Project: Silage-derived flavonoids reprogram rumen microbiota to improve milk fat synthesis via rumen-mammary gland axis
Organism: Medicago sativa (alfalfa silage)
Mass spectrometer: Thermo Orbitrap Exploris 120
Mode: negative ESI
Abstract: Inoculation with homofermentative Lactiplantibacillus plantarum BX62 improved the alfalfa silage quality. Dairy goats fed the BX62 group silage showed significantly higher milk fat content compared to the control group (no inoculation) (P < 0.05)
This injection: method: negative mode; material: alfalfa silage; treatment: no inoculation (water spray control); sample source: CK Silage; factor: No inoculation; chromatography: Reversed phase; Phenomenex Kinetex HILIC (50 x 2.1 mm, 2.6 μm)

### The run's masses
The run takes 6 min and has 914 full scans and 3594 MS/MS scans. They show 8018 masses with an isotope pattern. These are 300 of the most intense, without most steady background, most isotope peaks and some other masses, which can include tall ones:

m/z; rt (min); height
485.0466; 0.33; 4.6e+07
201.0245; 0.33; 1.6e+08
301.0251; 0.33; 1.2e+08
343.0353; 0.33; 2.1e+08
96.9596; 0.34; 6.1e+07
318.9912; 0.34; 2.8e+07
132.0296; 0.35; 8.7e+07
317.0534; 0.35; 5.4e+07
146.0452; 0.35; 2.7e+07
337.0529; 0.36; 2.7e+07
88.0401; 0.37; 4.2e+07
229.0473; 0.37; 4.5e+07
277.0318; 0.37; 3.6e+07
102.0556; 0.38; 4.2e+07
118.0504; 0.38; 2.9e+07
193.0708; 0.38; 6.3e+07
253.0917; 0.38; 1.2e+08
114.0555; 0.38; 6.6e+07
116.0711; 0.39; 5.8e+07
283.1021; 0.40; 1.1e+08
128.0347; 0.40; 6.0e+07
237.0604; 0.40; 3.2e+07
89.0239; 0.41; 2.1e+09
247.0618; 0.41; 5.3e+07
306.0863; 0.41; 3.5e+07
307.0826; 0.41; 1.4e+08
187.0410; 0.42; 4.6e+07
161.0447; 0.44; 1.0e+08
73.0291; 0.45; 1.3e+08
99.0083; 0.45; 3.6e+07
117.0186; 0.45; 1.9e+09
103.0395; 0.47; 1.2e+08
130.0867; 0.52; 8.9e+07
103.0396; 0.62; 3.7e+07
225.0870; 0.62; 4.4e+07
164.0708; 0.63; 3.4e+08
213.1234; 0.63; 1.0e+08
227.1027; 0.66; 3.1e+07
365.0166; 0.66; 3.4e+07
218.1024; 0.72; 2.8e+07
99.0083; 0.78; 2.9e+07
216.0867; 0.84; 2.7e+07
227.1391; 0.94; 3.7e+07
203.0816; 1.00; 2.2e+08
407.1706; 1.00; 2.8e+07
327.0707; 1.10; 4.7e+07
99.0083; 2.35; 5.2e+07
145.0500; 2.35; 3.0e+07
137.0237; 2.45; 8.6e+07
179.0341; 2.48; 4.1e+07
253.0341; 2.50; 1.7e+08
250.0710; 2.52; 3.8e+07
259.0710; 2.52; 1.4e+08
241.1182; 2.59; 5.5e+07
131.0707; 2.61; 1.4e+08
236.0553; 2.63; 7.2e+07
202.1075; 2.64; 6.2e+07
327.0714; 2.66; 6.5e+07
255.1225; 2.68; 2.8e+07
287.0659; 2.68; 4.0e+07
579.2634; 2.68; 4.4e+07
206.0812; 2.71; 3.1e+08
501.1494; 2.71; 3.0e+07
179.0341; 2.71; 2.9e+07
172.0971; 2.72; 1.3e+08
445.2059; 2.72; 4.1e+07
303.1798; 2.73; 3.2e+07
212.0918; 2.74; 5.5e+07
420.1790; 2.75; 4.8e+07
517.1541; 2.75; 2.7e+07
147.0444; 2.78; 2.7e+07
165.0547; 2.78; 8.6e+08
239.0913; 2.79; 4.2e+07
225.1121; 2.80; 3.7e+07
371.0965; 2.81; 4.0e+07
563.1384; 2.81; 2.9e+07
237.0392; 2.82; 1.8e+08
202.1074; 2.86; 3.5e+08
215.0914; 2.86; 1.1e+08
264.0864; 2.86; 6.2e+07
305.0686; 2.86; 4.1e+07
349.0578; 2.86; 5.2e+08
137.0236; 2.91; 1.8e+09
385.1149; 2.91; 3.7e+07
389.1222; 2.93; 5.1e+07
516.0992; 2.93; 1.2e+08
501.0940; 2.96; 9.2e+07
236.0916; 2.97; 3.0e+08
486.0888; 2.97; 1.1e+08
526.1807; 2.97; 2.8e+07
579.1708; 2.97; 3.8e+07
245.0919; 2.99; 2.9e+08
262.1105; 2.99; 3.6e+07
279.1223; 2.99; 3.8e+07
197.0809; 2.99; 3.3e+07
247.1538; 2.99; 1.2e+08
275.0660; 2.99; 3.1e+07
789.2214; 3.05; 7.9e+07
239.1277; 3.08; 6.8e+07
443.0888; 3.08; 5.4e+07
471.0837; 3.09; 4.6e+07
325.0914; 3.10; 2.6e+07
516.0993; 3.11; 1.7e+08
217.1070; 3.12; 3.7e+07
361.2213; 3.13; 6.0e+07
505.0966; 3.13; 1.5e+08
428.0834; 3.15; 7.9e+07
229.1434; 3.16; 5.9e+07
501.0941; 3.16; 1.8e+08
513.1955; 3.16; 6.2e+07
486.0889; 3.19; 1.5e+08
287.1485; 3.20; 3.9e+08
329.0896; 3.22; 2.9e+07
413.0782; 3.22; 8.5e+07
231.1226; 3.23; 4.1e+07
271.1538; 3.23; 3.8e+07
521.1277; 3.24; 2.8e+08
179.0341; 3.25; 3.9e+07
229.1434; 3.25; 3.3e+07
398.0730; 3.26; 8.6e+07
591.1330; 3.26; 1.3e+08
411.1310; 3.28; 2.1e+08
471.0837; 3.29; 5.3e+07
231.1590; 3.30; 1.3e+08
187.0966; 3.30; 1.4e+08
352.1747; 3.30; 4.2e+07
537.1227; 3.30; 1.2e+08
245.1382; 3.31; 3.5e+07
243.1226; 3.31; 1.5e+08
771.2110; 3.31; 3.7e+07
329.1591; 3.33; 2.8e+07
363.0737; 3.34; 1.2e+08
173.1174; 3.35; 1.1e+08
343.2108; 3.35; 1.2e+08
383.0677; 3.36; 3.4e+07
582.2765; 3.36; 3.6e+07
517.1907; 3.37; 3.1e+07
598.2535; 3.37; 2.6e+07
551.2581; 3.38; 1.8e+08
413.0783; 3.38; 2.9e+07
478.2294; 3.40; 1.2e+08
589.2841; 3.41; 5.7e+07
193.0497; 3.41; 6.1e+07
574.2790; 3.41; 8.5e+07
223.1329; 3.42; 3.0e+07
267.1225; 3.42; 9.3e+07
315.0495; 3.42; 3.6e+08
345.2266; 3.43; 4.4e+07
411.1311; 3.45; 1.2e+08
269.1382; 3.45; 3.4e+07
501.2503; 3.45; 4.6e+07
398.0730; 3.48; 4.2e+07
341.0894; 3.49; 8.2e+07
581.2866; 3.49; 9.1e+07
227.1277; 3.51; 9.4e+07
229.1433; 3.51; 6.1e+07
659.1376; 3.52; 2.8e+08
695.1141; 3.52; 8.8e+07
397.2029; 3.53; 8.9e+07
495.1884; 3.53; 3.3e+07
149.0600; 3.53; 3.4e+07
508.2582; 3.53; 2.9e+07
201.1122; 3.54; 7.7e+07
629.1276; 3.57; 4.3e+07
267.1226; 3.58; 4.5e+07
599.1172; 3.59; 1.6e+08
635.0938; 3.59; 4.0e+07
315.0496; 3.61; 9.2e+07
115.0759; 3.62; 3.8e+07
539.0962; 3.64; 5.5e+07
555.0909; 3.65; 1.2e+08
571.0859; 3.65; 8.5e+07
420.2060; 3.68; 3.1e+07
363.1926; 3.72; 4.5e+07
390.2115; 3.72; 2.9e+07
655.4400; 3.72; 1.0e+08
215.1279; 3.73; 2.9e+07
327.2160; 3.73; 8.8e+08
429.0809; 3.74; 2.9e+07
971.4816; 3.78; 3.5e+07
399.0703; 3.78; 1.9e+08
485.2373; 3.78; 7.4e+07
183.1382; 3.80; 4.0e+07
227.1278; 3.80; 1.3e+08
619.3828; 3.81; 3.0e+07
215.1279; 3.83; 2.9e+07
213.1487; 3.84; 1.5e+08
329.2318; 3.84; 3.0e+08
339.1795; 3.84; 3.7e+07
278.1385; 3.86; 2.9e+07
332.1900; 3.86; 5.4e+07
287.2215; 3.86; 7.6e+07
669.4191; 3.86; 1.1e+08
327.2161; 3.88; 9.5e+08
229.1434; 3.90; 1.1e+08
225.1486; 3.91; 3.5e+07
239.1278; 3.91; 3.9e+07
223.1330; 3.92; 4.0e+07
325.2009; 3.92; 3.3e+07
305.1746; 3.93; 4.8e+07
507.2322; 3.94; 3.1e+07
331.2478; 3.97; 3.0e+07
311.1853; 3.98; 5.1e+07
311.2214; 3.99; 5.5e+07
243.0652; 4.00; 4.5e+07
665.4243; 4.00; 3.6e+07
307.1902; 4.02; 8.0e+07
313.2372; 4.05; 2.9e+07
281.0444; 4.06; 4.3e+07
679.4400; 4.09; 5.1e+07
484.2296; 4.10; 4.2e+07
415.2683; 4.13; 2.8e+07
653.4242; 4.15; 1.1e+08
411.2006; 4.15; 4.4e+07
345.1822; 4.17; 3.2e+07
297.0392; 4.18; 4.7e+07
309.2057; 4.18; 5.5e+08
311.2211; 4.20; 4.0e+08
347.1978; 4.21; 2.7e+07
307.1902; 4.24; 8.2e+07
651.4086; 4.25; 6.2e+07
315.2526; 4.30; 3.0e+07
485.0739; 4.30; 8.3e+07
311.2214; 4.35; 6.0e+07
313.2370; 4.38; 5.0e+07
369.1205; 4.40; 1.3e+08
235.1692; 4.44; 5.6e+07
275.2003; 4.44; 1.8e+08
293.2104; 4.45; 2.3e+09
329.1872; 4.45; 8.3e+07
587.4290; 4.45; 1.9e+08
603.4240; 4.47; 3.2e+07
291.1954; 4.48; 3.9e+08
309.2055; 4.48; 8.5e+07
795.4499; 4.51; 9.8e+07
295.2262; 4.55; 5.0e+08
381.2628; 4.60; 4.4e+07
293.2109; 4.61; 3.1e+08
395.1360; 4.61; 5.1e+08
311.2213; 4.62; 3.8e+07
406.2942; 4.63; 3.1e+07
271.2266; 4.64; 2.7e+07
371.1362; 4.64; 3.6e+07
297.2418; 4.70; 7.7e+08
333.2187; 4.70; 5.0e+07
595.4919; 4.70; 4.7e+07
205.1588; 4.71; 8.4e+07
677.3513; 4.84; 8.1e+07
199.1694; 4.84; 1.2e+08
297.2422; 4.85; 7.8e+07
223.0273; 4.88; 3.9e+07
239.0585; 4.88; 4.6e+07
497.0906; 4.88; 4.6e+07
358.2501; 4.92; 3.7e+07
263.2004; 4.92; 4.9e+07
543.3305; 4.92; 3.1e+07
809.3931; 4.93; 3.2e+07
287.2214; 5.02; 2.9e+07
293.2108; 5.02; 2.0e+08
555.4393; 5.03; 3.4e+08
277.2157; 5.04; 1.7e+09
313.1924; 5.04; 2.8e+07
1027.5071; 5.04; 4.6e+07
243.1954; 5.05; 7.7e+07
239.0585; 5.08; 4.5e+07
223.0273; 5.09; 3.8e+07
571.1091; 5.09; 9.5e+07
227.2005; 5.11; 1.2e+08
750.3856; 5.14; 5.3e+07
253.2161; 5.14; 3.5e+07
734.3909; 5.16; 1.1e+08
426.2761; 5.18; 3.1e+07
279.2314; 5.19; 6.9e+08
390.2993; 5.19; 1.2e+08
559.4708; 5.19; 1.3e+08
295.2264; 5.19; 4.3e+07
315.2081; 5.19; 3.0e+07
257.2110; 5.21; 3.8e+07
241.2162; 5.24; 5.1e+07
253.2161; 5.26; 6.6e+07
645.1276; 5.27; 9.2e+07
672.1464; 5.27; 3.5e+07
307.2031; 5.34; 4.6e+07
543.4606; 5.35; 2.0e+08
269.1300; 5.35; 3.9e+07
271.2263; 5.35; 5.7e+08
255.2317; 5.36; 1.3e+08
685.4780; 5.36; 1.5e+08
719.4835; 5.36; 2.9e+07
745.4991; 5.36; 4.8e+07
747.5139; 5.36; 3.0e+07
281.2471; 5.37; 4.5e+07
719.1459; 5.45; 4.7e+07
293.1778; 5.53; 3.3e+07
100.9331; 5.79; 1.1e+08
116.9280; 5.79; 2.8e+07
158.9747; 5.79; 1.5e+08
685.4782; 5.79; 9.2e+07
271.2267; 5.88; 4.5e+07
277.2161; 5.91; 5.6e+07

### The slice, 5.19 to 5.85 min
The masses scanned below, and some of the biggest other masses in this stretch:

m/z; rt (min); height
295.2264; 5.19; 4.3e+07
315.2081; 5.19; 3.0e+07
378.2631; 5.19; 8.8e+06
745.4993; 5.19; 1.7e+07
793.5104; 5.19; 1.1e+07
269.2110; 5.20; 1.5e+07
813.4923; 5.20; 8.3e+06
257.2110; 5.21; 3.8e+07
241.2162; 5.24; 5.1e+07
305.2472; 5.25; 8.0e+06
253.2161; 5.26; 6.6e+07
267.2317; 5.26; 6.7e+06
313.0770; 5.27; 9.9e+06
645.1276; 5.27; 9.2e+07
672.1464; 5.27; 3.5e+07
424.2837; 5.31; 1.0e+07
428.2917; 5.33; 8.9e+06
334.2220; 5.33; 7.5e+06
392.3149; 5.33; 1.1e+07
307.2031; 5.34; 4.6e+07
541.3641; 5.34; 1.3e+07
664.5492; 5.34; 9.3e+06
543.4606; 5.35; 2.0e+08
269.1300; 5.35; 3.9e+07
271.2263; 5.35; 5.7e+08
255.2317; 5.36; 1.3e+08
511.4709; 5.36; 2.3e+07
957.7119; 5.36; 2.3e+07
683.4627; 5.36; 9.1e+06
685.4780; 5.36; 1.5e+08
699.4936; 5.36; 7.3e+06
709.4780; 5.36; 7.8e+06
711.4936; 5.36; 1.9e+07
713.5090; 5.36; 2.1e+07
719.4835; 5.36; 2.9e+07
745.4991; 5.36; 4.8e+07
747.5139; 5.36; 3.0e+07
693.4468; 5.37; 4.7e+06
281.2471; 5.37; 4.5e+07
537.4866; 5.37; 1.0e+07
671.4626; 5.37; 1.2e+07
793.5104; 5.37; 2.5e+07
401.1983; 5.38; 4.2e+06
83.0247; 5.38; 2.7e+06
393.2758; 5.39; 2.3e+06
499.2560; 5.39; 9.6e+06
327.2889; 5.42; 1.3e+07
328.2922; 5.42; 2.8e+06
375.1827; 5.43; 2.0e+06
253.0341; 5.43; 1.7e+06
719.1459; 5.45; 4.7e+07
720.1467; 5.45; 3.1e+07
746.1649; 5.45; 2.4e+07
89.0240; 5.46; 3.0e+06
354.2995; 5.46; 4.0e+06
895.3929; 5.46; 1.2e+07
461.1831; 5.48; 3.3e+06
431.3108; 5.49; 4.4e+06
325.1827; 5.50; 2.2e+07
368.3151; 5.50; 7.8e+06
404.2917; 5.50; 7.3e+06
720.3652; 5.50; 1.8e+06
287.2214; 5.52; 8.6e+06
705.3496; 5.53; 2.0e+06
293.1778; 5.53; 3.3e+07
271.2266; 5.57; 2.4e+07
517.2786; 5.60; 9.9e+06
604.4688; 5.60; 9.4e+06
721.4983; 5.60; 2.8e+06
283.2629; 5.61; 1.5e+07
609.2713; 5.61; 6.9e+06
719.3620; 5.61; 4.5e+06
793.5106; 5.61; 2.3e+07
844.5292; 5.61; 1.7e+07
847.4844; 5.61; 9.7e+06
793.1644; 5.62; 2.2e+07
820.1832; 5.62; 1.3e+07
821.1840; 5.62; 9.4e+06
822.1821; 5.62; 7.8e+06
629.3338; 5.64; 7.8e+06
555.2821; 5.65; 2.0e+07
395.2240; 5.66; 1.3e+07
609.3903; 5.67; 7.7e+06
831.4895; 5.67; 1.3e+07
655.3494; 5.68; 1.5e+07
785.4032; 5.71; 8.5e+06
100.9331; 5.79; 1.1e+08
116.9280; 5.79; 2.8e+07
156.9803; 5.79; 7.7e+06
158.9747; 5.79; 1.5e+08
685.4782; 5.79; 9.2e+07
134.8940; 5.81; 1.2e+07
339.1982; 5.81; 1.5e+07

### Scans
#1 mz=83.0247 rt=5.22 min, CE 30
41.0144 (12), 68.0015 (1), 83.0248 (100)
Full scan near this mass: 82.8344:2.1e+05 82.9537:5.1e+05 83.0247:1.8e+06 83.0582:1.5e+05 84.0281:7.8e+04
C3H3N2O-; most likely C3H4N2O as [M-H]-. No structure assigned. Estimated probability 0.99.
Peaks: 68.0015 = C2N2O-•; 83.0248 = C3H3N2O- (precursor)
Chance of each structure for C3H4N2O [M-H]-: 0.39 N-cyanoacetamide, CC(=O)NC#N; 0.61 none of these

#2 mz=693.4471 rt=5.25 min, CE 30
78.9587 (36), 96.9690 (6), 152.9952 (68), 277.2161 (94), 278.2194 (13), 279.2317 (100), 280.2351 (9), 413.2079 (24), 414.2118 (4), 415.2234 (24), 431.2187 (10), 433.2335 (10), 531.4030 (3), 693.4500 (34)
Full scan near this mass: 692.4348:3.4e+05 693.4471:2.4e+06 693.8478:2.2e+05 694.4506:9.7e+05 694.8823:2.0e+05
The ion is C37H67NaO8P-. Estimated probability 0.90. Likely class: Glycerophospholipids. This ion alone may not settle the call.
Peaks: 78.9587 = O3P-; 96.9690 = H2O4P-; 277.2161 = C18H29O2-; 279.2317 = C18H31O2-; 413.2079 = C21H34O6P-; 415.2234 = C21H36O6P-; 431.2187 = C21H36O7P-; 433.2335 = C21H38O7P-; 693.4500 = C37H67NaO8P- (precursor)

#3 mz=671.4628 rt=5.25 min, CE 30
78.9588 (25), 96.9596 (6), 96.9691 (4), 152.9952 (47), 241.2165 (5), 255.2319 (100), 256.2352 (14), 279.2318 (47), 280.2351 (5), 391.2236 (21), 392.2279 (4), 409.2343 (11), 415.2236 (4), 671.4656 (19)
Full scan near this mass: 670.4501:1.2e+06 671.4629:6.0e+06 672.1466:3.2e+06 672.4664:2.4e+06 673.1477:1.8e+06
[M-H]- of PA 16:0_18:2, C37H69O8P (rule-based lipid annotation).
Peaks: 78.9588 = O3P-; 96.9691 = H2O4P-; 152.9952 = C3H6O5P-; 241.2165 = C15H29O2-; 255.2319 = C16H31O2-; 279.2318 = C18H31O2-; 391.2236 = C19H36O6P-; 409.2343 = C19H38O7P-; 415.2236 = C21H36O6P-; 671.4656 = C37H68O8P- (precursor)

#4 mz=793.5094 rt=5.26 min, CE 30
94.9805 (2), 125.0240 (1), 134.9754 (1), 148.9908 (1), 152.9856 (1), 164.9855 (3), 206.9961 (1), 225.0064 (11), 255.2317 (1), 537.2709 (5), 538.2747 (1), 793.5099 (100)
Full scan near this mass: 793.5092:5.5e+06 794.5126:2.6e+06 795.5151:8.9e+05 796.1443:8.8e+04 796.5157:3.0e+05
[M-H]- of SQDG 32:0, C41H78O12S (rule-based lipid annotation).
Peaks: 94.9805 = CH3O3S-; 125.0240 = C6H5O3-; 134.9754 = C3H3O4S-; 148.9908 = C4H5O4S-; 152.9856 = C3H5O5S-; 164.9855 = C4H5O5S-; 206.9961 = C6H7O6S-; 225.0064 = C6H9O7S-; 255.2317 = C16H31O2-; 537.2709 = C25H45O10S-; 793.5099 = C41H77O12S- (precursor)

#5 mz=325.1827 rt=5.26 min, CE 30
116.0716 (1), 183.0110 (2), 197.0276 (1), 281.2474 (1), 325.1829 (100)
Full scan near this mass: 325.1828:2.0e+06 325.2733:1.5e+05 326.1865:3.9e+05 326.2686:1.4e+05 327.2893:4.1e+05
[M-H]- of C18H30O3S; a weak lead is Dodecylbenzenesulfonic acid, CCCCCCCCCCCCc1ccc(S(=O)(=O)O)cc1 or something close to it. Estimated probability 0.53. Likely class: Benzene and substituted derivatives.
Peaks: 183.0110 = C8H7O3S-; 197.0276 = C9H9O3S-; 325.1829 = C18H29O3S- (precursor)
Chance of each structure for C18H30O3S [M-H]-: 0.49 Dodecylbenzenesulfonic acid, CCCCCCCCCCCCc1ccc(S(=O)(=O)O)cc1; 0.07 2-dodecylbenzenesulfonic acid, CCCCCCCCCCCCc1ccccc1S(=O)(=O)O; 0.04 4-dodecan-3-ylbenzenesulfonic acid, CCCCCCCCCC(CC)c1ccc(S(=O)(=O)O)cc1; 0.40 none of these

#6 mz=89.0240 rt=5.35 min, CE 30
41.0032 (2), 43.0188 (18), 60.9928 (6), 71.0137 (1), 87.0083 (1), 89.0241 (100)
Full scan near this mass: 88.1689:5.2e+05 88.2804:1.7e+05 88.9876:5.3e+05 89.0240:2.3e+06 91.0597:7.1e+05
The ion is C3H5O3-. May be an in-source fragment. Estimated probability 1.00.
Peaks: 41.0032 = C2HO- (loss of CH4O2); 43.0188 = C2H3O- (loss of CH2O2); 60.9928 = CHO3- (loss of C2H4); 71.0137 = C3H3O2- (loss of H2O); 89.0241 = C3H5O3- (precursor)

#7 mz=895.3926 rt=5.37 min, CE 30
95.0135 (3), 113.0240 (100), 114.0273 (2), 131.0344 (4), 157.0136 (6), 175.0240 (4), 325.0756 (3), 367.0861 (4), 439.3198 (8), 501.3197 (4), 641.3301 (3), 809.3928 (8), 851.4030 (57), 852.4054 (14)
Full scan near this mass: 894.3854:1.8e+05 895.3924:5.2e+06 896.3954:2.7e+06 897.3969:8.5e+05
C44H63O19-; most likely C44H64O19 as [M-H]-. No structure assigned. Estimated probability 0.94.
Peaks: 113.0240 = C5H5O3-; 157.0136 = C6H5O5-; 175.0240 = C6H7O6-; 367.0861 = C13H19O12-; 439.3198 = C29H43O3-; 501.3197 = C30H45O6-; 809.3928 = C41H61O16- (loss of C3H2O3); 851.4030 = C43H63O17- (loss of CO2)

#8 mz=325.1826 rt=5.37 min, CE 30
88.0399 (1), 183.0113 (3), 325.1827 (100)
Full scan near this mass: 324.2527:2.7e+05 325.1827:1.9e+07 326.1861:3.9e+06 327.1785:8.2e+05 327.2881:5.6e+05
C18H29O3S-; most likely C18H30O3S as [M-H]-. No structure assigned. Estimated probability 0.81. Likely class: Benzene and substituted derivatives. This scan alone may not settle the call.
Peaks: 183.0113 = C8H7O3S-; 325.1827 = C18H29O3S- (precursor)
Chance of each structure for C18H30O3S [M-H]-: 0.29 Dodecylbenzenesulfonic acid, CCCCCCCCCCCCc1ccc(S(=O)(=O)O)cc1; 0.08 2-dodecylbenzenesulfonic acid, CCCCCCCCCCCCc1ccccc1S(=O)(=O)O; 0.07 4-dodecan-3-ylbenzenesulfonic acid, CCCCCCCCCC(CC)c1ccc(S(=O)(=O)O)cc1; 0.56 none of these

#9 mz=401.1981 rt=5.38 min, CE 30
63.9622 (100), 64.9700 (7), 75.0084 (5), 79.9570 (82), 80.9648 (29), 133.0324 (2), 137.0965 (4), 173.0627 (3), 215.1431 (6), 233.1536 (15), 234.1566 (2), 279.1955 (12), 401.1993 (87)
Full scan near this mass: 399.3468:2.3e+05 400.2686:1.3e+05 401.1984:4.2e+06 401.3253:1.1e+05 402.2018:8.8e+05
Best ion formula, uncertain: C20H33O6S-. Estimated probability 0.63.
Peaks: 64.9700 = HO2S-; 75.0084 = C2H3O3-; 80.9648 = HO3S-; 137.0965 = C9H13O-; 215.1431 = C15H19O-; 233.1536 = C15H21O2-; 279.1955 = C17H27O3-; 401.1993 = C20H33O6S- (precursor)

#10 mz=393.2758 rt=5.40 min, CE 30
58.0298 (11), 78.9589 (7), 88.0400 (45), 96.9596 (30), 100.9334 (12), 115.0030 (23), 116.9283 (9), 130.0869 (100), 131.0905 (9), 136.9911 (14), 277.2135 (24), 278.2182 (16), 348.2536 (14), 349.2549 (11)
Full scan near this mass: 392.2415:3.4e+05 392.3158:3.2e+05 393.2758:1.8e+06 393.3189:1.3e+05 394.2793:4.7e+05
Losses from the precursor: CH3NO to 348.2536. By mass alone: 130.0869 C6H12NO2-, 115.0030 C4H3O4-, 88.0400 C3H6NO2-, 58.0298 C2H4NO-.

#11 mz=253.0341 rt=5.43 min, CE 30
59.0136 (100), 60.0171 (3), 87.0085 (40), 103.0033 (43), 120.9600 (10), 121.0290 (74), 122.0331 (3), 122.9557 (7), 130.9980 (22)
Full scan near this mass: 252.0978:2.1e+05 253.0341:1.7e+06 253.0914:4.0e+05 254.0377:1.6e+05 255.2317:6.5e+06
The ion is C11H9O7-. Estimated probability 1.00. Likely class: Benzene and substituted derivatives.
Peaks: 59.0136 = C2H3O2-; 87.0085 = C3H3O3-; 103.0033 = C3H3O4-; 121.0290 = C7H5O2-; 130.9980 = C4H3O5-

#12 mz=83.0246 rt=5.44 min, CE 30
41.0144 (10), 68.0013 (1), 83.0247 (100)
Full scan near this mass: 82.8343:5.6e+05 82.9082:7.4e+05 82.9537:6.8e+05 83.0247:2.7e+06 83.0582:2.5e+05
C3H3N2O-; most likely C3H4N2O as [M-H]-. No structure assigned. Estimated probability 0.98.
Peaks: 68.0013 = C2N2O-•; 83.0247 = C3H3N2O- (precursor)
Chance of each structure for C3H4N2O [M-H]-: 0.43 N-cyanoacetamide, CC(=O)NC#N; 0.57 none of these

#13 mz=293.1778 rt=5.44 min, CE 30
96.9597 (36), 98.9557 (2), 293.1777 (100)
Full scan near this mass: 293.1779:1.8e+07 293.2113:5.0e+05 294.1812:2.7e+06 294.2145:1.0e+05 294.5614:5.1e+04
[M-H]- of C14H30O4S; a weak lead is sodium-tetradecyl-sulfate, CCCCC(CC)CCC(CC(C)C)OS(=O)(=O)O or something close to it. This scan alone may not settle the call. Estimated probability 0.50.
Peaks: 96.9597 = HO4S-; 293.1777 = C14H29O4S- (precursor)
Chance of each structure for C14H30O4S [M-H]-: 0.38 sodium-tetradecyl-sulfate, CCCCC(CC)CCC(CC(C)C)OS(=O)(=O)O; 0.06 Myristyl sulfate, CCCCCCCCCCCCCCOS(=O)(=O)O; 0.56 none of these

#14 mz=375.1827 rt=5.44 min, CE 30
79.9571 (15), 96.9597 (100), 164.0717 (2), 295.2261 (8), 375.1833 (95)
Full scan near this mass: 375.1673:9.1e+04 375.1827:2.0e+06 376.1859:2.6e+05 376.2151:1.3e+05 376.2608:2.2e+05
Best ion formula, uncertain: C18H31O6S-. Estimated probability 0.53.
Peaks: 96.9597 = HO4S-; 295.2261 = C18H31O3- (loss of SO3); 375.1833 = C18H31O6S- (precursor)

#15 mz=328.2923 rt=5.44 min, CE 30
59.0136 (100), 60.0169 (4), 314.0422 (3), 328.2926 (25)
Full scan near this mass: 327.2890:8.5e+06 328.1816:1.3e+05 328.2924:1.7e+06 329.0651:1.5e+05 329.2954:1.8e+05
C20H39O3-; most likely C20H40O3 as [M-H]-. No structure assigned. What was isolated is the M+1 isotope of that ion. Estimated probability 0.92.

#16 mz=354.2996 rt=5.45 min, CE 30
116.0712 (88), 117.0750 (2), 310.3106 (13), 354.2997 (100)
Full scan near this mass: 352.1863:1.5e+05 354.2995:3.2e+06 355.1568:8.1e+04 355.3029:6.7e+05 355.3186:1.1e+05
[M-H]- of C21H41NO3; a weak lead is N-Palmitoyl valine, CCCCCCCCCCCCCCCC(=O)NC(C(=O)O)C(C)C or something close to it. Estimated probability 0.64. Likely class: Carboxylic acids and derivatives.
Peaks: 116.0712 = C5H10NO2-; 310.3106 = C20H40NO- (loss of CO2); 354.2997 = C21H40NO3- (precursor)

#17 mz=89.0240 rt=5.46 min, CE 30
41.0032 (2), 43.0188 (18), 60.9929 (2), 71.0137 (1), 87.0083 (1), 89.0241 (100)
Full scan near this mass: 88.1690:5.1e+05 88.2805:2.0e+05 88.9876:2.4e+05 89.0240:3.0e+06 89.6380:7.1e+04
The ion is C3H5O3-. Estimated probability 1.00.
Peaks: 41.0032 = C2HO- (loss of CH4O2); 43.0188 = C2H3O- (loss of CH2O2); 60.9929 = CHO3- (loss of C2H4); 89.0241 = C3H5O3- (precursor)

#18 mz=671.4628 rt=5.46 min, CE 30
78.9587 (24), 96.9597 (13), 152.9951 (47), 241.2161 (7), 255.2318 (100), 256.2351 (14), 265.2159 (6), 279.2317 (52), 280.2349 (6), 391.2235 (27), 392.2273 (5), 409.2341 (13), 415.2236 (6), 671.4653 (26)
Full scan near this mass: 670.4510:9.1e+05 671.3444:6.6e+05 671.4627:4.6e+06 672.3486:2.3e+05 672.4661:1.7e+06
The fragments point to phosphatidic acid: PA 16:0_18:2, C37H69O8P, [M-H]-.
Peaks: 78.9587 = O3P-; 152.9951 = C3H6O5P-; 241.2161 = C15H29O2-; 255.2318 = C16H31O2-; 265.2159 = C17H29O2-; 279.2317 = C18H31O2-; 391.2235 = C19H36O6P-; 409.2341 = C19H38O7P-; 415.2236 = C21H36O6P-; 671.4653 = C37H68O8P- (precursor)

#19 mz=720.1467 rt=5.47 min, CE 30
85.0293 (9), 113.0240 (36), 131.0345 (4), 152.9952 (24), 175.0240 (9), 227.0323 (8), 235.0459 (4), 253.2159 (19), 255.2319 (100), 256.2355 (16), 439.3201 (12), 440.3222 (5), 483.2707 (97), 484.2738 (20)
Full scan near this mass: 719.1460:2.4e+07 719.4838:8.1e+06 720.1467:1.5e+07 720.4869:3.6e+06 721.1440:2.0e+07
By mass alone: 113.0240 C5H5O3-, 85.0293 C4H5O2-. Commonly read as 113.0240 (hexuronic acid or hexose fragment), though other structures fit. The spectrum may be mixed.

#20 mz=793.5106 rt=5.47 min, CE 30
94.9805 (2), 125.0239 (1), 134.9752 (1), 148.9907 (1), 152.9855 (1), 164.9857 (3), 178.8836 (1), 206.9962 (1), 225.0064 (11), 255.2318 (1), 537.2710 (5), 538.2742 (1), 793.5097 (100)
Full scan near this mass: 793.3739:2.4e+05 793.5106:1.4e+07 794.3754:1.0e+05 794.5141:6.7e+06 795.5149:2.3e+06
Fragments are those of a sulfoquinovosyldiacylglycerol. Mass fits SQDG 32:0, C41H78O12S, as [M-H]-.
Peaks: 94.9805 = CH3O3S-; 125.0239 = C6H5O3-; 134.9752 = C3H3O4S-; 148.9907 = C4H5O4S-; 152.9855 = C3H5O5S-; 164.9857 = C4H5O5S-; 206.9962 = C6H7O6S-; 225.0064 = C6H9O7S-; 255.2318 = C16H31O2-; 537.2710 = C25H45O10S-; 793.5097 = C41H77O12S- (precursor)

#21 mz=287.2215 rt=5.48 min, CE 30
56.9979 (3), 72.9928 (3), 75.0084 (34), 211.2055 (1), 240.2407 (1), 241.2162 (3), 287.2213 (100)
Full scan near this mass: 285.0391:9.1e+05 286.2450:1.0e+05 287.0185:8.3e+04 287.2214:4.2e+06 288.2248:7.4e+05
The ion is C16H31O4-. Estimated probability 1.00. Likely class: Fatty Acyls.
Peaks: 56.9979 = C2HO2-; 72.9928 = C2HO3-; 75.0084 = C2H3O3-; 241.2162 = C15H29O2- (loss of CH2O2); 287.2213 = C16H31O4- (precursor)

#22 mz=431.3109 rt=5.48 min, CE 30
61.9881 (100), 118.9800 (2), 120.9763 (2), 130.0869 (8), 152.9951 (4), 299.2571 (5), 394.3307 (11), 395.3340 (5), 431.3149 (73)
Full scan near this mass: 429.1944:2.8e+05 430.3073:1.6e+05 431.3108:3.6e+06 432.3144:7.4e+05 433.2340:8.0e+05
Tentative formulas, best first: C22H43N2O6-, score 0.57. If C22H43N2O6-: peaks explained: 299.2571 C18H35O3-, 130.0869 C6H12NO2-.

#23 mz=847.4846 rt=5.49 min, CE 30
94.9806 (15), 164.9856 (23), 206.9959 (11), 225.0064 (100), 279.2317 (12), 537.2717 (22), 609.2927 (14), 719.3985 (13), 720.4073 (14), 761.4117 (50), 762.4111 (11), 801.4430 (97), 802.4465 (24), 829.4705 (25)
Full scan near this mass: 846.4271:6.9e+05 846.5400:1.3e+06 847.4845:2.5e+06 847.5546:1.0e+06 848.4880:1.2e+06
Losses from the precursor: C2H6O to 801.4430.

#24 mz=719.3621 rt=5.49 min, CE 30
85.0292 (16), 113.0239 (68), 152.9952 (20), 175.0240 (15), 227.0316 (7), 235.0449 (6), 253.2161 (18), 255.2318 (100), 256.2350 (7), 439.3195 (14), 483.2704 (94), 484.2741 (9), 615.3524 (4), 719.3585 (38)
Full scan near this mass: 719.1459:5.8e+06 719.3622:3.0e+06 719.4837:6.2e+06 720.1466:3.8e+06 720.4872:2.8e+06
C38H55O13-; most likely C38H56O13 as [M-H]-. No structure assigned. Estimated probability 0.91.
Peaks: 85.0292 = C4H5O2-; 113.0239 = C5H5O3-; 175.0240 = C6H7O6-; 235.0449 = C8H11O8-; 253.2161 = C16H29O2-; 255.2318 = C16H31O2-; 439.3195 = C29H43O3-; 615.3524 = C35H51O9-; 719.3585 = C38H55O13- (precursor)
Chance of each structure for C38H56O13 [M-H]-: 0.07 CC(=O)OC1C(O)C(OC2C(O)CC3(C)C(CCC4(C)C3CC=C3C5CC(C)(C)CCC5(C(=O)O)CCC34C)C2(C)C(=O)O)OC(C(=O)O)C1O (in silico); 0.07 CC(=O)OC1C(C(=O)O)OC(OC2C(O)CC3(C)C(CCC4(C)C3CC=C3C5CC(C)(C)CCC5(C(=O)O)CCC34C)C2(C)C(=O)O)C(O)C1O (in silico); 0.86 none of these

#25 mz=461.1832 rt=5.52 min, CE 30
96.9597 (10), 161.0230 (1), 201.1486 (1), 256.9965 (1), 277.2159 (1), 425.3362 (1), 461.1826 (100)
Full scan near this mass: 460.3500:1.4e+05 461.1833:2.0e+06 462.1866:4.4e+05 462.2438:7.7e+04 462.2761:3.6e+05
Tentative formulas, best first: C21H33O9S-, score 0.28.

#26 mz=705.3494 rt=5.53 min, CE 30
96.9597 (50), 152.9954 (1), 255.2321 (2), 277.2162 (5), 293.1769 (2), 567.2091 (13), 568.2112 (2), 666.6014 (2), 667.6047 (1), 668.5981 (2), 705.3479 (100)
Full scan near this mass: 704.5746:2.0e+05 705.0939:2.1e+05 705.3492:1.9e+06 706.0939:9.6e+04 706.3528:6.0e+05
Best ion formula, uncertain: C34H57O13S-. Estimated probability 0.64.
Peaks: 96.9597 = HO4S-; 255.2321 = C16H31O2-; 277.2162 = C18H29O2-; 567.2091 = C24H39O13S-; 705.3479 = C34H57O13S- (precursor)
Chance of each structure for C34H58O13S [M-H]-: 0.18 CC(C)C(C=CC(C)C1C(O)C(OS(=O)(=O)O)C2C1(C)CCC1C3(C)CCC(O)CC3C(O)CC12O)CCOC1OCC(O)C(O)C1O; 0.13 C=C(CCC(C)C1CC(O)C2C1(C)CCC1C3(C)CCC(O)C(O)C3C(O)CC12O)C(C)COC1OCC(OS(=O)(=O)O)C(OC)C1O; 0.07 CC(C)C(=CCOC1OCC(OS(=O)(=O)O)C(O)C1O)CCC(C)C1C(O)C(O)C2C1(C)CCC1C3(C)CCC(O)CC3C(O)CC12O; 0.04 CC(C)C(=CCO)CCC(C)C1C(O)C(O)C2C1(C)CCC1C3(C)CCC(OC4OCC(OS(=O)(=O)O)C(O)C4O)CC3C(O)CC12O; 0.58 none of these

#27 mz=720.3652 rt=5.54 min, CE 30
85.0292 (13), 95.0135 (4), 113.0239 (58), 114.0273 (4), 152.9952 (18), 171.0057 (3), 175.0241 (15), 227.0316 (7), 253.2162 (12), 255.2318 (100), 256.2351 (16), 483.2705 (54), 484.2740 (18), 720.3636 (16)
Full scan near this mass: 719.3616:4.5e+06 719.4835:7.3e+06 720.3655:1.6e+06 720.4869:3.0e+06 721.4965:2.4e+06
By mass alone: 113.0239 C5H5O3-, 85.0292 C4H5O2-. Commonly read as 113.0239 (hexuronic acid or hexose fragment), though other structures fit. The spectrum may be mixed.

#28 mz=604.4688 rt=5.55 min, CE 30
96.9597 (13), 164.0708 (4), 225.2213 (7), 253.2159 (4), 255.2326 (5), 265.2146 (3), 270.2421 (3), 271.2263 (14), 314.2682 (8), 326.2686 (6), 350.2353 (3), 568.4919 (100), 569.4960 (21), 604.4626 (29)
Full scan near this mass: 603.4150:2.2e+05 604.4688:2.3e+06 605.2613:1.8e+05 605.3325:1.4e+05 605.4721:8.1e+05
A weak lead: Cer 34:1;O4, C34H67NO5, [M+Cl]-. Estimated probability 0.68.
Peaks: 225.2213 = C15H29O-; 253.2159 = C16H29O2-; 255.2326 = C16H31O2-; 271.2263 = C16H31O3-; 314.2682 = C18H36NO3-; 326.2686 = C19H36NO3-; 568.4919 = C34H66NO5- (loss of HCl); 604.4626 = C34H67ClNO5- (precursor)

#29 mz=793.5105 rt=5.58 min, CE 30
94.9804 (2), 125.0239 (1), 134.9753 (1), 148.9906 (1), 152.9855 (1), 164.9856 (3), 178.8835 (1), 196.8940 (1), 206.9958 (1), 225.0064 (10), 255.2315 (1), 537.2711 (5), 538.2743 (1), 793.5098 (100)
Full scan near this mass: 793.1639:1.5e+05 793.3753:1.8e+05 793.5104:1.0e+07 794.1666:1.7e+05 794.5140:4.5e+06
Level 3: SQDG 32:0 | C41H78O12S | [M-H]-.
Peaks: 94.9804 = CH3O3S-; 125.0239 = C6H5O3-; 134.9753 = C3H3O4S-; 148.9906 = C4H5O4S-; 152.9855 = C3H5O5S-; 164.9856 = C4H5O5S-; 206.9958 = C6H7O6S-; 225.0064 = C6H9O7S-; 255.2315 = C16H31O2-; 537.2711 = C25H45O10S-; 793.5098 = C41H77O12S- (precursor)

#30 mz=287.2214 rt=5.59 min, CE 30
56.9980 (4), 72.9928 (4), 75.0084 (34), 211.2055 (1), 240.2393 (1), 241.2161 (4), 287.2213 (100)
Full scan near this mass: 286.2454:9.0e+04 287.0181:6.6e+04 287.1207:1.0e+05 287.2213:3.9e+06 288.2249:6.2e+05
The ion is C16H31O4-. May be an in-source fragment. Estimated probability 1.00.
Peaks: 56.9980 = C2HO2-; 72.9928 = C2HO3-; 75.0084 = C2H3O3-; 241.2161 = C15H29O2- (loss of CH2O2); 287.2213 = C16H31O4- (precursor)

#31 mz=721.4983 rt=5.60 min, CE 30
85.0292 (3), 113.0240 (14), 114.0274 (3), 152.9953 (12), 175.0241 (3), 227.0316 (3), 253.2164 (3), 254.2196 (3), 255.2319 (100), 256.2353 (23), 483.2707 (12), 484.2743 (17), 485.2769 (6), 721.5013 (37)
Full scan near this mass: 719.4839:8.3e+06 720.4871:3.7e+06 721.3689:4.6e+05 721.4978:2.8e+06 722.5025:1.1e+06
phosphatidylglycerol (or its isomer BMP); PG 16:0_16:0; C38H75O10P; [M-H]-.
Peaks: 113.0240 = C5H5O3-; 152.9953 = C3H6O5P-; 255.2319 = C16H31O2-; 483.2707 = C22H44O9P-; 721.5013 = C38H74O10P- (precursor)

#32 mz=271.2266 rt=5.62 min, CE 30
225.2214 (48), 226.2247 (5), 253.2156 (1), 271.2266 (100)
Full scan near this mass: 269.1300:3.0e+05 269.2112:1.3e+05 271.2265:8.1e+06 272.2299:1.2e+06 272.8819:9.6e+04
The ion is C16H31O3-. Estimated probability 1.00.
Peaks: 225.2214 = C15H29O- (loss of CH2O2); 271.2266 = C16H31O3- (precursor)

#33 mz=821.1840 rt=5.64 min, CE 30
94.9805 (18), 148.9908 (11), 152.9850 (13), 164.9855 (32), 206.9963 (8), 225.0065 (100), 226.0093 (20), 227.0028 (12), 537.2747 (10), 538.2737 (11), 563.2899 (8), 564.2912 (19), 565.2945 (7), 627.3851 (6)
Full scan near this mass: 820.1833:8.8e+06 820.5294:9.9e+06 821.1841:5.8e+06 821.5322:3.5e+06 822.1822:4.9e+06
No annotation. The spectrum may be mixed.

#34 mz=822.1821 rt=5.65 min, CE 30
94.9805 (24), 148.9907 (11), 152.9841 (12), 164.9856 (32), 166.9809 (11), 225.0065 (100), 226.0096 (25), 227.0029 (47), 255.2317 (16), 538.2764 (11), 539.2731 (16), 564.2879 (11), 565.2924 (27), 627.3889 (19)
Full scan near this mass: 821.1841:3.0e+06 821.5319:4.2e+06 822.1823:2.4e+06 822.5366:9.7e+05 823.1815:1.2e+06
No confident match or formula. The spectrum may be mixed.

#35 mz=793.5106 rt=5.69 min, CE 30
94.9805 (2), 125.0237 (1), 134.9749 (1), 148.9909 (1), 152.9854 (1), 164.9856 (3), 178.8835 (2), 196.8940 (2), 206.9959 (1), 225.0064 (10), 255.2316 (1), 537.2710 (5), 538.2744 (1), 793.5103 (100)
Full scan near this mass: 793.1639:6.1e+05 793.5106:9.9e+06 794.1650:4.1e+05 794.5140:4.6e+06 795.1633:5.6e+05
sulfoquinovosyldiacylglycerol; SQDG 32:0; C41H78O12S; [M-H]-.
Peaks: 94.9805 = CH3O3S-; 125.0237 = C6H5O3-; 134.9749 = C3H3O4S-; 148.9909 = C4H5O4S-; 152.9854 = C3H5O5S-; 164.9856 = C4H5O5S-; 206.9959 = C6H7O6S-; 225.0064 = C6H9O7S-; 255.2316 = C16H31O2-; 537.2710 = C25H45O10S-; 793.5103 = C41H77O12S- (precursor)

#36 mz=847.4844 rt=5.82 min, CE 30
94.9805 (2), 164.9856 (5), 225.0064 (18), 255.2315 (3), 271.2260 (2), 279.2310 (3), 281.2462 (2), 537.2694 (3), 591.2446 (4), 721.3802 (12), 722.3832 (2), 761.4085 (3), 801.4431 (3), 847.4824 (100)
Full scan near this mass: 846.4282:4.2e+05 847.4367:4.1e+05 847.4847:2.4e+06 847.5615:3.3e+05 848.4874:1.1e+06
Losses from the precursor: C2H6O to 801.4431.

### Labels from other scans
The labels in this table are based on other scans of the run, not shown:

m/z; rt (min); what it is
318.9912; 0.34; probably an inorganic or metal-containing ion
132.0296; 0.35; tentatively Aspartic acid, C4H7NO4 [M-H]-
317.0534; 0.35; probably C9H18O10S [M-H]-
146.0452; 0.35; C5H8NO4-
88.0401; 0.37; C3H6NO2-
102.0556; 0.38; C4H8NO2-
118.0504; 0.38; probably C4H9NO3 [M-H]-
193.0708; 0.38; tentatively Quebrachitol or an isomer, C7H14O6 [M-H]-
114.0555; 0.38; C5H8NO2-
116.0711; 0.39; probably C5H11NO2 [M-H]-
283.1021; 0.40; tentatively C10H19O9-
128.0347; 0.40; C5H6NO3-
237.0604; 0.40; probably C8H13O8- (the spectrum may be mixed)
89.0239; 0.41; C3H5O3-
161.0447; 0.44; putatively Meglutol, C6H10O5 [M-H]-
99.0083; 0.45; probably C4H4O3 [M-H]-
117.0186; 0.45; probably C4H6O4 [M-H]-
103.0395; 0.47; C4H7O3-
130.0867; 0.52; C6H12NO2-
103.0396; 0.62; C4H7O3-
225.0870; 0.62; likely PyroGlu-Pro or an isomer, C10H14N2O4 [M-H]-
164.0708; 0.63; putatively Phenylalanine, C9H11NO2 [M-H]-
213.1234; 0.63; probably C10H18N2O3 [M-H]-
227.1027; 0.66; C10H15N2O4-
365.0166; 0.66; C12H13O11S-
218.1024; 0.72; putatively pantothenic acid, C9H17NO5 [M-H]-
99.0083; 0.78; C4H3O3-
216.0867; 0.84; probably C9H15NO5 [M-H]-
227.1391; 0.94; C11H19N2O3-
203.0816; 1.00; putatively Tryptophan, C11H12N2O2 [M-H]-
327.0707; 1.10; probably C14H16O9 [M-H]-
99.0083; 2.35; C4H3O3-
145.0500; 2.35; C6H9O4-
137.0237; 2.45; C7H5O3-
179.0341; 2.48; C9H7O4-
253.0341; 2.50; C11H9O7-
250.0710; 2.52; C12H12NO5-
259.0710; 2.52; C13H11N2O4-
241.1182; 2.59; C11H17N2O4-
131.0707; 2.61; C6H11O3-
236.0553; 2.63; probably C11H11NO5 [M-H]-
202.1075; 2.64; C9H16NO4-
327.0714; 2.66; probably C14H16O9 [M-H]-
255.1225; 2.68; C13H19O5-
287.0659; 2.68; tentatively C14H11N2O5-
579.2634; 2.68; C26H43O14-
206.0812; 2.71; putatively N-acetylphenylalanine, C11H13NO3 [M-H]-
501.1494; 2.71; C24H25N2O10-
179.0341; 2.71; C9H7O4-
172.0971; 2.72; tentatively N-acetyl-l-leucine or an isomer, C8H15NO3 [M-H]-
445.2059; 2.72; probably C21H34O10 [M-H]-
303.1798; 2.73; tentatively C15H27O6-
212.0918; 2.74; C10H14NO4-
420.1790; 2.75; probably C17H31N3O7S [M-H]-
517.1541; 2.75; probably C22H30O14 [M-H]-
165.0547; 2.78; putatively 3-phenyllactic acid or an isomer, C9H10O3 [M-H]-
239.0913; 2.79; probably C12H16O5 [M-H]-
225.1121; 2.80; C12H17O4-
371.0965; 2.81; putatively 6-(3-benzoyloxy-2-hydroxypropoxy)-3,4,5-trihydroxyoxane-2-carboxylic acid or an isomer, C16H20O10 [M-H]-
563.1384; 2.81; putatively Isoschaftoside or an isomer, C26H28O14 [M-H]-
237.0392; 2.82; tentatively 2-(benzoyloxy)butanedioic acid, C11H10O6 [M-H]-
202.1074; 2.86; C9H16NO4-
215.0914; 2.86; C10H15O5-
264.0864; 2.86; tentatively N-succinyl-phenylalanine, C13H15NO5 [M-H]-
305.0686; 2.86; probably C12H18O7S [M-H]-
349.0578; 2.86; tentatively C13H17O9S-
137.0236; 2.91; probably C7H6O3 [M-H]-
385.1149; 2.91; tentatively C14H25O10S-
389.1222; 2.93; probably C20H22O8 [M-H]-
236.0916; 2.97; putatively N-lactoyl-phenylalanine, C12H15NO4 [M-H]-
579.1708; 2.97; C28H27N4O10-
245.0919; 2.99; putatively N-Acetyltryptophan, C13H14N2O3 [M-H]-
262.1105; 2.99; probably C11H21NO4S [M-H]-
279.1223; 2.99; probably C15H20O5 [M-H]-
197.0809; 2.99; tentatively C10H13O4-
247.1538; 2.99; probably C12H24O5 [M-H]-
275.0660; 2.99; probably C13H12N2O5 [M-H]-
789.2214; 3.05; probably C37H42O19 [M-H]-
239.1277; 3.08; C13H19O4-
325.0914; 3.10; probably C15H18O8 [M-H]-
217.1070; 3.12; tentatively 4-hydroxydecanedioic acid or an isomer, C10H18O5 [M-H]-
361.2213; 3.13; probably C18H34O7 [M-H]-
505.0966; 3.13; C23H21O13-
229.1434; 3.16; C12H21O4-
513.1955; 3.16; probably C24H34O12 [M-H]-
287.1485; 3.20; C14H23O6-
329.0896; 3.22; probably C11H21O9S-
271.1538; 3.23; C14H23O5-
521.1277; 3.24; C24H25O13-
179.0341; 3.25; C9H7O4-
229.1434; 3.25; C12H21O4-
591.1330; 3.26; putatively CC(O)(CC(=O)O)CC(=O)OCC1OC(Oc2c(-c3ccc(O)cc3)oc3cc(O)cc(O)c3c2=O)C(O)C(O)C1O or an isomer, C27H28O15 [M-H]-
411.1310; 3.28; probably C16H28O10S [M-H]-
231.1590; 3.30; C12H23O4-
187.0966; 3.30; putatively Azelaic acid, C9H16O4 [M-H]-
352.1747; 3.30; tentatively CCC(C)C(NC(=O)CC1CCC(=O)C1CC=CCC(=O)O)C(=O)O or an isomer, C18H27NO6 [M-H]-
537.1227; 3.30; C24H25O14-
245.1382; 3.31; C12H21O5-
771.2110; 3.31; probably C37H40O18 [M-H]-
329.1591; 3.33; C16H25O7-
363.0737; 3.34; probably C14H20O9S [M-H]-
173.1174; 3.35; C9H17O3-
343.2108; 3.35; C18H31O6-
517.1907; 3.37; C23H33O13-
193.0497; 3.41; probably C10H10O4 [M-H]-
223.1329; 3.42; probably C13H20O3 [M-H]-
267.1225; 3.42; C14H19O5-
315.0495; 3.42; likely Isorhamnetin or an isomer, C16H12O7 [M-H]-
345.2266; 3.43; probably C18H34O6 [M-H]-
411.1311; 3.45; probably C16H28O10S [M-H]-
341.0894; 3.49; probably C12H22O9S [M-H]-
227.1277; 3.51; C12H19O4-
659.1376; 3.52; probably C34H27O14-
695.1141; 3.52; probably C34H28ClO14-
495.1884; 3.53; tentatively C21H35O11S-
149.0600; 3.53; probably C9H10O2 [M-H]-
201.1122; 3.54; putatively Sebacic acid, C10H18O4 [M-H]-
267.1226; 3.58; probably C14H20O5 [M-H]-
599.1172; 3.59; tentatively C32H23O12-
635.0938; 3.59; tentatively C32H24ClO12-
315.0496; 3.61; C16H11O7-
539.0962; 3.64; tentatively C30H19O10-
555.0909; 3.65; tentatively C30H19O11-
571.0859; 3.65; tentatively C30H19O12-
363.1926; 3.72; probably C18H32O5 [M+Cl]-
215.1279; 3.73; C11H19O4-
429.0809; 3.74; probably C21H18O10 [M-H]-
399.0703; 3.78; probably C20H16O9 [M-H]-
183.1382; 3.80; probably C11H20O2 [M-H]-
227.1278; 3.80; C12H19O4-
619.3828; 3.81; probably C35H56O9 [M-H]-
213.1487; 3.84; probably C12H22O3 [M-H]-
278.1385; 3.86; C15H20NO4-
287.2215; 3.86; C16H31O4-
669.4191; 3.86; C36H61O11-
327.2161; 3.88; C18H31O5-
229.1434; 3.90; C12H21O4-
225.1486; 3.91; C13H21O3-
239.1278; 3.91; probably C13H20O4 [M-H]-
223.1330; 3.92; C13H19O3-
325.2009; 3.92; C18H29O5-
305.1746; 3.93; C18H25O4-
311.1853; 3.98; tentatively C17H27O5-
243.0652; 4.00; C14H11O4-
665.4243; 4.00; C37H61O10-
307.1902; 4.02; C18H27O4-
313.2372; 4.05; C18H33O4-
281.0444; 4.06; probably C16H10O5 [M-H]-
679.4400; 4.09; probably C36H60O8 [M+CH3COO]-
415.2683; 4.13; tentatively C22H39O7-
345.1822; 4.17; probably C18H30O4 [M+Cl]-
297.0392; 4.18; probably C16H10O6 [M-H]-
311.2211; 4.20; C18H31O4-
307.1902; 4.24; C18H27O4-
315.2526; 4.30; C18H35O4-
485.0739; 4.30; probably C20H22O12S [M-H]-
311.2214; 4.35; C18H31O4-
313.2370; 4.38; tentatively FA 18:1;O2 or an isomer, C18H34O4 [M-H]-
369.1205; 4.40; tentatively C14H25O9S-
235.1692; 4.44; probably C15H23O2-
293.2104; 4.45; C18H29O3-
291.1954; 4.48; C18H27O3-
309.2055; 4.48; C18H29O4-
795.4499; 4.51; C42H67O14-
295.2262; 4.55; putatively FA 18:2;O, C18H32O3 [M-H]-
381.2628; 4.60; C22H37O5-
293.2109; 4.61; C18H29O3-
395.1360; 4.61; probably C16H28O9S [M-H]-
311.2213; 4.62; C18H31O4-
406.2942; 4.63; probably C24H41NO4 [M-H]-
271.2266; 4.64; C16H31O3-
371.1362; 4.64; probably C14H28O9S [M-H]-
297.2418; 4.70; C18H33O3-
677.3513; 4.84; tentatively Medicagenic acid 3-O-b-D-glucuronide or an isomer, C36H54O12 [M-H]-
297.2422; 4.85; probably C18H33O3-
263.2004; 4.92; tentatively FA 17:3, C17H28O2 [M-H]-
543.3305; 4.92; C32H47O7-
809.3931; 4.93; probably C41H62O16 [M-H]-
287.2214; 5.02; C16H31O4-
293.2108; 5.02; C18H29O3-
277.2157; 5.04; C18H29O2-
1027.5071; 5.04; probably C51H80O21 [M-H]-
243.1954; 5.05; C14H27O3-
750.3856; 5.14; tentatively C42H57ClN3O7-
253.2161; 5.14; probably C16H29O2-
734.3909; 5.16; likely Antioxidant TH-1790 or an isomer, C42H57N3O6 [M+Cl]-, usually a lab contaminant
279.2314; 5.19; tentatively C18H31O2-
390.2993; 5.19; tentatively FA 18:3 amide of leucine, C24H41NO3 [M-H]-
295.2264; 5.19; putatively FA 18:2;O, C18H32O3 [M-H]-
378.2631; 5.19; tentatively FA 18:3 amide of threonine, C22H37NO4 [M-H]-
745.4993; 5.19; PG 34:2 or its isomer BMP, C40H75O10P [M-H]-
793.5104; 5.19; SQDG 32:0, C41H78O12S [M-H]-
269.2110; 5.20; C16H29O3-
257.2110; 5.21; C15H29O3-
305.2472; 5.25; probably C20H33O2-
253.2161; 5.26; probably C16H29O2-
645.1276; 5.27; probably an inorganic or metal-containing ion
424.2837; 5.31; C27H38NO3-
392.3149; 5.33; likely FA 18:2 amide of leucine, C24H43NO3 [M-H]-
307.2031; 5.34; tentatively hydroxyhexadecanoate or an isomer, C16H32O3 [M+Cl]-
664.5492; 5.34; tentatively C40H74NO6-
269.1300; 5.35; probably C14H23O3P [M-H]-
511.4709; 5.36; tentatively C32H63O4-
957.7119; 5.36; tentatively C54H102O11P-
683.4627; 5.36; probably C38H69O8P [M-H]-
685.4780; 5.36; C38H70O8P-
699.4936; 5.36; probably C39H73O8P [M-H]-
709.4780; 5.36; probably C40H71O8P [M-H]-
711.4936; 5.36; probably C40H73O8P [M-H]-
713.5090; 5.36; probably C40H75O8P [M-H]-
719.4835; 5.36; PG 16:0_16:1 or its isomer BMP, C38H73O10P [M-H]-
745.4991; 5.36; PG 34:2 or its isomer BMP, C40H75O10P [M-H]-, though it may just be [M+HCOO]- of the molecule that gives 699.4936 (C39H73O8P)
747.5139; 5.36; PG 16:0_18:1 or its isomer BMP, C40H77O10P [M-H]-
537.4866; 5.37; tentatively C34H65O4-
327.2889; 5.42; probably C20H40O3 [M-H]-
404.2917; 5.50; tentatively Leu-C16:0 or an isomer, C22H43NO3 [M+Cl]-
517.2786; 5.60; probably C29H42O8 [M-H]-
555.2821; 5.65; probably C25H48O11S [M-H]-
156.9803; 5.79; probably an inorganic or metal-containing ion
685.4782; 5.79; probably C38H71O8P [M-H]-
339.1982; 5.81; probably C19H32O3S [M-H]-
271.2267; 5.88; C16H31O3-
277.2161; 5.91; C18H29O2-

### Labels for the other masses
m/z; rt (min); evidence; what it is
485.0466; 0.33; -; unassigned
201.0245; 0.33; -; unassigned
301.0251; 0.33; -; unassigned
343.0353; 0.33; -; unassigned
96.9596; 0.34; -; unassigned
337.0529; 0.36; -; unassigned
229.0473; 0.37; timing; probably [M+Cl]- of the molecule that gives 193.0708 (tentatively Quebrachitol or an isomer)
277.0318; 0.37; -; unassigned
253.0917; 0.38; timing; probably [M+CH3COO]- of the molecule that gives 193.0708 (tentatively Quebrachitol or an isomer)
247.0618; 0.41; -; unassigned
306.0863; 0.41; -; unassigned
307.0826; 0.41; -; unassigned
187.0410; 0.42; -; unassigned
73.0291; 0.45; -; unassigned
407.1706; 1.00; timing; probably [2M-H]- of the molecule that gives 203.0816 (putatively Tryptophan)
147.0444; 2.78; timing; probably [M-H-H2O]- of the molecule that gives 165.0547 (putatively 3-phenyllactic acid or an isomer)
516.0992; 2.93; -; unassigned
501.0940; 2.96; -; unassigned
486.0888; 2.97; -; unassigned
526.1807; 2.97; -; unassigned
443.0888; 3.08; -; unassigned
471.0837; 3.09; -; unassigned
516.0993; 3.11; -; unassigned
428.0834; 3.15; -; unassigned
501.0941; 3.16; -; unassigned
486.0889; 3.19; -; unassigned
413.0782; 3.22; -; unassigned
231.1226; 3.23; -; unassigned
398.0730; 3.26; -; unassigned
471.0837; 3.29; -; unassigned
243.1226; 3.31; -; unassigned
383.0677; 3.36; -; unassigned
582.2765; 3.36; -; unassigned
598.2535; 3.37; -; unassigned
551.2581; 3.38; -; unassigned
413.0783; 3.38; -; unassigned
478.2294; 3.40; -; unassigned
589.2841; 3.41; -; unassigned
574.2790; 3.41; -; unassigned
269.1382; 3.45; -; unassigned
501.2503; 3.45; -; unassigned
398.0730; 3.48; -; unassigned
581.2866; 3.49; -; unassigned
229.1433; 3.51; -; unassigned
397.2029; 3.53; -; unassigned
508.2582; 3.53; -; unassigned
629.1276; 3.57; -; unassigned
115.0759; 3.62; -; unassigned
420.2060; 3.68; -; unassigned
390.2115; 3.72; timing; probably [M+NO3]- of the molecule that gives 363.1926 (C18H32O5)
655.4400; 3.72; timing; probably [2M-H]- of the molecule that gives 363.1926 (C18H32O5)
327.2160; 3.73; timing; probably [M-H]- of the molecule that gives 363.1926 (C18H32O5)
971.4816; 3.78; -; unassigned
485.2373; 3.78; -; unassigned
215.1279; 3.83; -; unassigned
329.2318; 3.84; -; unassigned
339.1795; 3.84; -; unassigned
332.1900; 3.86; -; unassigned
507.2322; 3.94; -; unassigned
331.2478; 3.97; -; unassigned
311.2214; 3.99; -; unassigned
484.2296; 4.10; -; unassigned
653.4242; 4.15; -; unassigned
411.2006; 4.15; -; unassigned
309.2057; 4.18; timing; probably [M-H]- of the molecule that gives 345.1822 (C18H30O4)
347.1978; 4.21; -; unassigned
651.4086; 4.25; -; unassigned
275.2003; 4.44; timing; probably [M-H-H2O]- of the molecule that gives 293.2104 (C18H30O3)
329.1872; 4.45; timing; probably [M+Cl]- of the molecule that gives 293.2104 (C18H30O3)
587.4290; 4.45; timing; probably [2M-H]- of the molecule that gives 293.2104 (C18H30O3)
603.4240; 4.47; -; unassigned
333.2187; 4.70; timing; probably [M+Cl]- of the molecule that gives 297.2418 (C18H34O3)
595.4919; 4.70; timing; probably [2M-H]- of the molecule that gives 297.2418 (C18H34O3)
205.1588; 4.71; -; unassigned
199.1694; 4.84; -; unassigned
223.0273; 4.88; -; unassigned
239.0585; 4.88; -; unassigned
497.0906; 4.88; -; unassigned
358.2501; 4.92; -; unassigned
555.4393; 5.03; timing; probably [2M-H]- of the molecule that gives 277.2157 (C18H30O2)
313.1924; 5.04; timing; probably [M+Cl]- of the molecule that gives 277.2157 (C18H30O2)
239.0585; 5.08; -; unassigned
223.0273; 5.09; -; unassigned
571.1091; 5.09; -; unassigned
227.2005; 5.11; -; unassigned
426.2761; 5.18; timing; probably [M+Cl]- of the molecule that gives 390.2993 (tentatively FA 18:3 amide of leucine)
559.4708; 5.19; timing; probably [2M-H]- of the molecule that gives 279.2314 (tentatively C18H32O2)
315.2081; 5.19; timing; probably [M+Cl]- of the molecule that gives 279.2314 (tentatively C18H32O2)
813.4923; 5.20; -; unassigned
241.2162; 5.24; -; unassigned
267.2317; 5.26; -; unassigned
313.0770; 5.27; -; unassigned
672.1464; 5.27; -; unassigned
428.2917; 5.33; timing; probably [M+Cl]- of the molecule that gives 392.3149 (likely FA 18:2 amide of leucine)
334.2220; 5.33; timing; probably [M+NO3]- of the molecule that gives 307.2031 (tentatively hydroxyhexadecanoate or an isomer)
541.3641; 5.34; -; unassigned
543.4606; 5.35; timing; probably [2M-H]- of the molecule that gives 307.2031 (tentatively hydroxyhexadecanoate or an isomer)
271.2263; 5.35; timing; probably [M-H]- of the molecule that gives 307.2031 (tentatively hydroxyhexadecanoate or an isomer)
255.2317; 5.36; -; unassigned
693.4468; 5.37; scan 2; probably C37H67NaO8P-
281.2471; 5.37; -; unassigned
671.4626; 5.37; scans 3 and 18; PA 16:0_18:2, C37H69O8P [M-H]-
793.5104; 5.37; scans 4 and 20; SQDG 32:0, C41H78O12S [M-H]-
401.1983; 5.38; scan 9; tentatively C20H33O6S-
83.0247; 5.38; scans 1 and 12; probably C3H4N2O [M-H]-
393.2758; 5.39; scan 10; unassigned
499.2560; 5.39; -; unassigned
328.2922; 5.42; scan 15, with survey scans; probably an isotope peak of 327.2889
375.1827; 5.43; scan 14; tentatively C18H31O6S-
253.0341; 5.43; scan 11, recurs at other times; C11H9O7- (perhaps background, or a peak's tail)
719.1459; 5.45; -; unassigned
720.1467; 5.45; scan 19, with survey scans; probably an isotope peak of 719.1459
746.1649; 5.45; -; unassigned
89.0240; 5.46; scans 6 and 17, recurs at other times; C3H5O3- (perhaps background, or a peak's tail)
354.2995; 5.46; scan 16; tentatively N-Palmitoyl valine or an isomer, C21H41NO3 [M-H]-
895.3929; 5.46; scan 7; probably C44H64O19 [M-H]-
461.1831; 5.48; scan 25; unassigned
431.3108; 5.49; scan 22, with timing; probably [M+NO3]- of the molecule that gives 404.2917 (tentatively Leu-C16:0 or an isomer)
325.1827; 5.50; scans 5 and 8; tentatively Dodecylbenzenesulfonic acid or an isomer, C18H30O3S [M-H]-, usually a lab contaminant
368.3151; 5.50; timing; probably [M-H]- of the molecule that gives 404.2917 (tentatively Leu-C16:0 or an isomer)
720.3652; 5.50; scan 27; unassigned
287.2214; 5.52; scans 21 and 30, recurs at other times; C16H31O4- (perhaps background, or a peak's tail)
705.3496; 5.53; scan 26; tentatively C34H57O13S-
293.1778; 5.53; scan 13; tentatively sodium-tetradecyl-sulfate or an isomer, C14H30O4S [M-H]-, usually a lab contaminant
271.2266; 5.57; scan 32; C16H31O3-
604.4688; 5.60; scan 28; tentatively Cer 34:1;O4, C34H67NO5 [M+Cl]-
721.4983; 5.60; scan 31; PG 16:0_16:0 or its isomer BMP, C38H75O10P [M-H]-
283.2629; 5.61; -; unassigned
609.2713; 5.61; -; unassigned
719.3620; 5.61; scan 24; probably C38H56O13 [M-H]-
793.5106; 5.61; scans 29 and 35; SQDG 32:0, C41H78O12S [M-H]-
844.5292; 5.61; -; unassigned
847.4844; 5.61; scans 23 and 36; unassigned
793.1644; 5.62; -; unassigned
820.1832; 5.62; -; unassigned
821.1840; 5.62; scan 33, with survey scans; probably an isotope peak of 820.1832
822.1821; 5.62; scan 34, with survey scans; probably an isotope peak of 820.1832
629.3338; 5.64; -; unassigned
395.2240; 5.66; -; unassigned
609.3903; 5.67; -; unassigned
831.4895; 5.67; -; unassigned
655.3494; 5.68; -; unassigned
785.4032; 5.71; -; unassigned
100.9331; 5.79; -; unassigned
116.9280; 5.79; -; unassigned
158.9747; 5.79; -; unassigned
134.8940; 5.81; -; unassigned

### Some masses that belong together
- At 0.38 min, 3 masses probably come from one molecule, tentatively Quebrachitol or an isomer (C7H14O6): 193.0708 [M-H]-, 253.0917 [M+CH3COO]- and 229.0473 [M+Cl]-.
- At 1.00 min, 2 masses probably come from one molecule, putatively Tryptophan (C11H12N2O2): 203.0816 [M-H]- and 407.1706 [2M-H]-.
- At 2.78 min, 2 masses probably come from one molecule, putatively 3-phenyllactic acid or an isomer (C9H10O3): 165.0547 [M-H]- and 147.0444 [M-H-H2O]-.
- At 3.72 min, 4 masses probably come from one molecule, C18H32O5: 363.1926 [M+Cl]-, 327.2160 [M-H]-, 390.2115 [M+NO3]- and 655.4400 [2M-H]-.
- At 4.17 min, 2 masses probably come from one molecule, C18H30O4: 345.1822 [M+Cl]- and 309.2057 [M-H]-.
- At 4.45 min, 4 masses probably come from one molecule, C18H30O3: 293.2104 [M-H]-, 329.1872 [M+Cl]-, 275.2003 [M-H-H2O]- and 587.4290 [2M-H]-.
- At 4.70 min, 3 masses probably come from one molecule, C18H34O3: 297.2418 [M-H]-, 333.2187 [M+Cl]- and 595.4919 [2M-H]-.
- At 5.04 min, 3 masses probably come from one molecule, C18H30O2: 277.2157 [M-H]-, 313.1924 [M+Cl]- and 555.4393 [2M-H]-.
- At 5.19 min, 2 masses probably come from one molecule, tentatively FA 18:3 amide of leucine (C24H41NO3): 390.2993 [M-H]- and 426.2761 [M+Cl]-.
- At 5.19 min, 3 masses probably come from one molecule, C18H32O2: 279.2314 [M-H]-, 315.2081 [M+Cl]- and 559.4708 [2M-H]-.
- At 5.33 min, 2 masses probably come from one molecule, likely FA 18:2 amide of leucine (C24H43NO3): 392.3149 [M-H]- and 428.2917 [M+Cl]-.
- At 5.34 min, 4 masses probably come from one molecule, tentatively hydroxyhexadecanoate or an isomer (C16H32O3): 307.2031 [M+Cl]-, 271.2263 [M-H]-, 334.2220 [M+NO3]- and 543.4606 [2M-H]-.
- At 5.50 min, 3 masses probably come from one molecule, tentatively Leu-C16:0 or an isomer (C22H43NO3): 404.2917 [M+Cl]-, 368.3151 [M-H]- and 431.3108 [M+NO3]-.